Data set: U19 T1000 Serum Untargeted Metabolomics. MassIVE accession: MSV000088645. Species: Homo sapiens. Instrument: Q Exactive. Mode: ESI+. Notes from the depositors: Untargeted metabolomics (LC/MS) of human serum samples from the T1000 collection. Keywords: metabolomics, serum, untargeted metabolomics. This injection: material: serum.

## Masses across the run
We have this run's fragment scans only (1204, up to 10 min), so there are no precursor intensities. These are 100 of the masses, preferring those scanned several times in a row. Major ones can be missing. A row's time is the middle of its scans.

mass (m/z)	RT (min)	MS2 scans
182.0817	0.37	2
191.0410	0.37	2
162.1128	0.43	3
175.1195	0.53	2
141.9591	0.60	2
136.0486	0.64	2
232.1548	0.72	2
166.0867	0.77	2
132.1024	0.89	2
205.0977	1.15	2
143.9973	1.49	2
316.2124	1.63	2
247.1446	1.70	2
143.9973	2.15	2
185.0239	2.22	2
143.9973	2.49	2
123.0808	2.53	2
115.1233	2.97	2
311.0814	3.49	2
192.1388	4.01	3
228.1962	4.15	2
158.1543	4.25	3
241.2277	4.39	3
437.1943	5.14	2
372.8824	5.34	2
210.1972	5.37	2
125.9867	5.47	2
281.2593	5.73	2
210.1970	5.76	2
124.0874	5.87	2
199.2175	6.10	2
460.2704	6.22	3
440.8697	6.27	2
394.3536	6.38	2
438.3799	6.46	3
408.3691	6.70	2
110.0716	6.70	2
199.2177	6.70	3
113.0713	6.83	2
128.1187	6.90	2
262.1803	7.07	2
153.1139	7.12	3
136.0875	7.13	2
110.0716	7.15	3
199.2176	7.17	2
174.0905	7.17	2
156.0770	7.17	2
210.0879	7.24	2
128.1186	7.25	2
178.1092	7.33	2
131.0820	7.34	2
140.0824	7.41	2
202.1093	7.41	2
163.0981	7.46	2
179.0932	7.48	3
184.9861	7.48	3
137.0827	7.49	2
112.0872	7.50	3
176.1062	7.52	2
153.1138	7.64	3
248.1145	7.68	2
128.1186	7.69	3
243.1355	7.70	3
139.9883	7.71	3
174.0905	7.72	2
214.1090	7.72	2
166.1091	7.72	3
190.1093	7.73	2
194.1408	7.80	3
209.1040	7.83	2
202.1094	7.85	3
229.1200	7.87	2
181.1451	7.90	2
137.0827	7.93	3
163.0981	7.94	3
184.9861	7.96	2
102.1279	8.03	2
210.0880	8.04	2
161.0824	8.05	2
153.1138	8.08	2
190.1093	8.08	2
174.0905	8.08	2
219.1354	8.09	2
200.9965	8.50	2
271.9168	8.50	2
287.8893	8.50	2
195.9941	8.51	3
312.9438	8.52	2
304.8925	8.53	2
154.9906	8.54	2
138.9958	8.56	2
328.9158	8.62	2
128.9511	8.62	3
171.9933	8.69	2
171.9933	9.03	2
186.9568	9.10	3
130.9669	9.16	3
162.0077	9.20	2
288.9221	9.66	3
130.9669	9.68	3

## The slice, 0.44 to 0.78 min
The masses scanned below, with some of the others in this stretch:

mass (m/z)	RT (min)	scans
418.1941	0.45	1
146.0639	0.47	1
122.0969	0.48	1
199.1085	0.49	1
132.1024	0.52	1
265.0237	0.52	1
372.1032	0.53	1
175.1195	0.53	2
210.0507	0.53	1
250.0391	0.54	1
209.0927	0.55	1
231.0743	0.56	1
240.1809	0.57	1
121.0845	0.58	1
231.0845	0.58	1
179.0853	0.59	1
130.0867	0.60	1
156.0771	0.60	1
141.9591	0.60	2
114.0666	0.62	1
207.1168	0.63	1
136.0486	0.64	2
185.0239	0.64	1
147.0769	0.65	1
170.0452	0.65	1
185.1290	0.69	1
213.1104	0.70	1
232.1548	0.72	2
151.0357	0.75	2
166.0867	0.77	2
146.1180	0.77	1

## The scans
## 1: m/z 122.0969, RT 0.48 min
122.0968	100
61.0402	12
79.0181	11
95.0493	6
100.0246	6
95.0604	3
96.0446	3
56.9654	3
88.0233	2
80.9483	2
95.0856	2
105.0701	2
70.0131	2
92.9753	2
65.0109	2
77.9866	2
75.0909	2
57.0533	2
Best ion formula, uncertain: C8H12N+. This scan alone may not settle the call.

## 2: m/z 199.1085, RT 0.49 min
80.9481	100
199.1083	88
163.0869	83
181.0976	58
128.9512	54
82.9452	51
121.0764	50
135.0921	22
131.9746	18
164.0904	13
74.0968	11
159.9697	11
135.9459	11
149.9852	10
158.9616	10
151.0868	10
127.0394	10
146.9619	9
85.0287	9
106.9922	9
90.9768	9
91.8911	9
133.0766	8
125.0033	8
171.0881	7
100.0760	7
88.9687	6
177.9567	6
Likely formula C9H14N2O3 ([M+H]+, ion C9H15N2O3+).

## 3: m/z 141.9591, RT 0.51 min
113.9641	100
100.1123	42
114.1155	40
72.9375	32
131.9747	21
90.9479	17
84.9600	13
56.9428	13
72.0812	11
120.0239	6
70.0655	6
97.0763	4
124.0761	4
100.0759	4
Likely inorganic or metal-containing ion. Estimated probability 0.80.

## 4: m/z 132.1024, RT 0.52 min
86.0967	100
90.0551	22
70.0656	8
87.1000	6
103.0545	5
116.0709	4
[M+H]+ of C6H13NO2; a weak lead is Leucine, CC(C)CC(N)C(=O)O or something close to it. Estimated probability 0.69. Class: Carboxylic acids and derivatives.
Peak formulas, by exact mass:
  116.0709 C5H10NO2+
  90.0551 C3H8NO2+
  86.0967 C5H12N+
  70.0656 C4H8N+

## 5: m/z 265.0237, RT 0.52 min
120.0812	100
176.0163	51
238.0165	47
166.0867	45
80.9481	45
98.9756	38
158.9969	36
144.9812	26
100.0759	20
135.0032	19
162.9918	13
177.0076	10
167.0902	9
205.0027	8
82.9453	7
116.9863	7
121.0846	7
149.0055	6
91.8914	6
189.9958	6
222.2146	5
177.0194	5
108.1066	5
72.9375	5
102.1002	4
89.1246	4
Reads as calcium adduct ion (CaC7H13O8+). This scan alone may not settle the call. Estimated probability 0.90.

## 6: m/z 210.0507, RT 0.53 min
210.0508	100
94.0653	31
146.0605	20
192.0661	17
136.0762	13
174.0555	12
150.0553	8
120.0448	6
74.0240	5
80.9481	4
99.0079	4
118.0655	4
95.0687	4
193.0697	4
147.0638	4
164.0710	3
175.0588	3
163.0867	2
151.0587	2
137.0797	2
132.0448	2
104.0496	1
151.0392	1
Fragments with one fitting formula: 99.0079 C4H3O3+, 74.0240 C2H4NO2+.

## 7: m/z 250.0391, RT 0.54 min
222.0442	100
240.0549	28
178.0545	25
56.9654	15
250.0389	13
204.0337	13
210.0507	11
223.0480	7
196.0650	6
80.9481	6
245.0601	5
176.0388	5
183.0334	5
Reads as calcium adduct ion (CaC10H12NO4+). Estimated probability 0.67.

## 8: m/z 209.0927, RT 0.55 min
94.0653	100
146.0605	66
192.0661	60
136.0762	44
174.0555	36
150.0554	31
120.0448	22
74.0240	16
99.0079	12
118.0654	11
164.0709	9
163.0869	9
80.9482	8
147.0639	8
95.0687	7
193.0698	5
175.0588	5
Level 2: Kynurenine | C10H12N2O3 | [M+H]+ | Nc1ccccc1C(=O)CC(N)C(=O)O. Compound class: Organic oxygen compounds / Organooxygen compounds.
Peak formulas, by exact mass:
  192.0661 C10H10NO3+
  174.0555 C10H8NO2+
  164.0709 C9H10NO2+
  163.0869 C9H11N2O+
  150.0554 C8H8NO2+
  146.0605 C9H8NO+
  136.0762 C8H10NO+
  120.0448 C7H6NO+
  118.0654 C8H8N+
  99.0079 C4H3O3+
  94.0653 C6H8N+
  74.0240 C2H4NO2+

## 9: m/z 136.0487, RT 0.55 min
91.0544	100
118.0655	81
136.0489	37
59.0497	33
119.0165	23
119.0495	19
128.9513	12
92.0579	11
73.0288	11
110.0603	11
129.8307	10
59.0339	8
Fragments with one fitting formula: 73.0288 C3H5O2+, 59.0497 C3H7O+.

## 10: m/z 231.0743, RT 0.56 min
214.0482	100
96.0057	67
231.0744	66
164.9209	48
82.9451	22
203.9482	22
Appears at about the same time as scan 8, and together they fit one molecule, C10H12N2O3, as [M+H]+ there and [M+Na]+ here. Tentatively Kynurenine, Nc1ccccc1C(=O)CC(N)C(=O)O (C10H12N2O3, [M+Na]+). Estimated probability 0.69.
Peak formulas, by exact mass:
  231.0744 C10H12N2NaO3+ (precursor)
  214.0482 C10H9NNaO3+
  96.0057 C2H3NNaO2+
Chance of each structure for C10H12N2O3 [M+Na]+:
  Kynurenine, Nc1ccccc1C(=O)CC(N)C(=O)O, p=0.69
  other, p=0.31

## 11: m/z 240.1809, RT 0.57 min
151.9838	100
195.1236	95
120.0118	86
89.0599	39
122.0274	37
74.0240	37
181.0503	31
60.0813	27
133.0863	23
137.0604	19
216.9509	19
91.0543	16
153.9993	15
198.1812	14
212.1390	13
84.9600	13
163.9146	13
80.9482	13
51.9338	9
Best ion formula, uncertain: C10H26NO5+.

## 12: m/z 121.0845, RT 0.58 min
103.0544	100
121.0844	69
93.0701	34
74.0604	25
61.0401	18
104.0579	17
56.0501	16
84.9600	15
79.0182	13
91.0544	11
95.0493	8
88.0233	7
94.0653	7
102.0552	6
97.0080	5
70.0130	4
Best ion formula, uncertain: C8H10N+. What was isolated is the M+1 isotope of that ion. Estimated probability 0.89.

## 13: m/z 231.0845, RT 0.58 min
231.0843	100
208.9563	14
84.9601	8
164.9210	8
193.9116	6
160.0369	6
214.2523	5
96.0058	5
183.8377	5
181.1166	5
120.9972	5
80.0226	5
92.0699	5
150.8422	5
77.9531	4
Best ion formula, uncertain: C8H16NaO6+. This scan alone may not settle the call.

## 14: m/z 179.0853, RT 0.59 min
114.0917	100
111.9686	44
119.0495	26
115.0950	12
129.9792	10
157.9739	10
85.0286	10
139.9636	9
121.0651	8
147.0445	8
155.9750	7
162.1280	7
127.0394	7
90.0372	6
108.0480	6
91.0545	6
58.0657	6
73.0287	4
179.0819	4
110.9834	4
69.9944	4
Fragments with one fitting formula: 114.0917 C6H12NO+, 91.0545 C7H7+, 58.0657 C3H8N+.

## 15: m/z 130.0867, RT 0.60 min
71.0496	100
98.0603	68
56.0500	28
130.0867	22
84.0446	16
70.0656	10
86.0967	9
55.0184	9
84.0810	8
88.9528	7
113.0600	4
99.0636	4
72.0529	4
Likely formula C6H11NO2 ([M+H]+, ion C6H12NO2+). Estimated probability 0.75.
Peak formulas, by exact mass:
  130.0867 C6H12NO2+ (precursor)
  113.0600 C6H9O2+
  98.0603 C5H8NO+
  86.0967 C5H12N+
  84.0810 C5H10N+
  84.0446 C4H6NO+
  71.0496 C4H7O+
  70.0656 C4H8N+
  56.0500 C3H6N+
  55.0184 C3H3O+

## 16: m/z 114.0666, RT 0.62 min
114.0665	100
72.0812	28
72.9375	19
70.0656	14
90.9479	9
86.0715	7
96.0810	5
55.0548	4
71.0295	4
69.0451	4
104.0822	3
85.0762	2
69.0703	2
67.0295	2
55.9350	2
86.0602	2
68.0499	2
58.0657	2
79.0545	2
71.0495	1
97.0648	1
Best ion formula, uncertain: C4H8N3O+.

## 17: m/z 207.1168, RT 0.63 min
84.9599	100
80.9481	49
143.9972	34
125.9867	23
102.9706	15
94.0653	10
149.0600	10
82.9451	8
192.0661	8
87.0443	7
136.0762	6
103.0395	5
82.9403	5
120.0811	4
Fragments with one fitting formula: 87.0443 C4H7O2+.

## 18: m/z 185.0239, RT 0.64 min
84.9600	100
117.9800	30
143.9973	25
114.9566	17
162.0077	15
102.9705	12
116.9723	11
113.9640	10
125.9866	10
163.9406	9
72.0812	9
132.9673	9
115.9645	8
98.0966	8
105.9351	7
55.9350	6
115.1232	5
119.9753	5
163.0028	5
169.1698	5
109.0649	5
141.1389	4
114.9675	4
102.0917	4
Likely inorganic or metal-containing ion. Estimated probability 0.80.

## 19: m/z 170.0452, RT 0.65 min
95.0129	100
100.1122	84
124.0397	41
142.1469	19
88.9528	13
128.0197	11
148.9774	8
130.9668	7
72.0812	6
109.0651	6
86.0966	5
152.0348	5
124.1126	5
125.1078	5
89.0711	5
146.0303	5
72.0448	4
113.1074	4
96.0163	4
Tentatively N-(2-furoyl)glycine, O=C(O)CNC(=O)c1ccco1 (C7H7NO4, [M+H]+). Estimated probability 0.65.
Peak formulas, by exact mass:
  152.0348 C7H6NO3+
  124.0397 C6H6NO2+
  95.0129 C5H3O2+
  72.0448 C3H6NO+
Chance of each structure for C7H7NO4 [M+H]+:
  N-(2-furoyl)glycine, O=C(O)CNC(=O)c1ccco1, p=0.65
  other, p=0.35

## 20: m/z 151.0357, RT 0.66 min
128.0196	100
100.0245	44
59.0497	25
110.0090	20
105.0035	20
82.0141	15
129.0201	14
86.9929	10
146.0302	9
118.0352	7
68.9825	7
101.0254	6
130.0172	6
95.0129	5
Reads as magnesium adduct ion (MgC5H7N2O2+). Estimated probability 0.79.

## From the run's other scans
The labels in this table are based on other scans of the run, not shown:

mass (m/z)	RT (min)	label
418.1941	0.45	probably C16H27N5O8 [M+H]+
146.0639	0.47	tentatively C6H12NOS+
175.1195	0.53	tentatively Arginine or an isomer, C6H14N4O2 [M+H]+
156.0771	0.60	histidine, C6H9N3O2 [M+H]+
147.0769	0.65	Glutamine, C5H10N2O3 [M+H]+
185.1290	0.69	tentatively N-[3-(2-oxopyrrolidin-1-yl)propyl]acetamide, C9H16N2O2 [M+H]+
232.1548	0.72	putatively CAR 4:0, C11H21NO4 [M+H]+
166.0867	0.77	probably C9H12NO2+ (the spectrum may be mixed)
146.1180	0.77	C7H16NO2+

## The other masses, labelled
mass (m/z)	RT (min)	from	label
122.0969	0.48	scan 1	tentatively C8H12N+
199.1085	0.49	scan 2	probably C9H14N2O3 [M+H]+
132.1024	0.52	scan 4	tentatively Leucine or an isomer, C6H13NO2 [M+H]+
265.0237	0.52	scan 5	probably a calcium adduct ion
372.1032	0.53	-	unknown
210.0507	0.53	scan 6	unknown
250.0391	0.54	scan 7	probably a calcium adduct ion
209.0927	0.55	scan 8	putatively Kynurenine, C10H12N2O3 [M+H]+
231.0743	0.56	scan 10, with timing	probably [M+Na]+ of the molecule that gives 209.0927 (putatively Kynurenine)
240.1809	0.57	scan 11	tentatively C10H26NO5+
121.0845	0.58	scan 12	perhaps an isotope peak of C8H10N+
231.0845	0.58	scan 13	tentatively C8H16NaO6+
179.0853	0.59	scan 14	unknown
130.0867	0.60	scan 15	probably C6H11NO2 [M+H]+
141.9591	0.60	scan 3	probably an inorganic or metal-containing ion
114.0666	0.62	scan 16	tentatively C4H8N3O+
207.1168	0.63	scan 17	unknown
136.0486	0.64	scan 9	unknown
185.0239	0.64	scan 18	probably an inorganic or metal-containing ion
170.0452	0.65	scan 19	tentatively N-(2-furoyl)glycine, C7H7NO4 [M+H]+
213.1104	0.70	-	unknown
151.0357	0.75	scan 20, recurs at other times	probably a magnesium adduct ion (perhaps background, or a peak's tail)

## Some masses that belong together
- At 0.55 min, 2 masses probably come from one molecule, putatively Kynurenine (C10H12N2O3): 209.0927 [M+H]+ and 231.0743 [M+Na]+.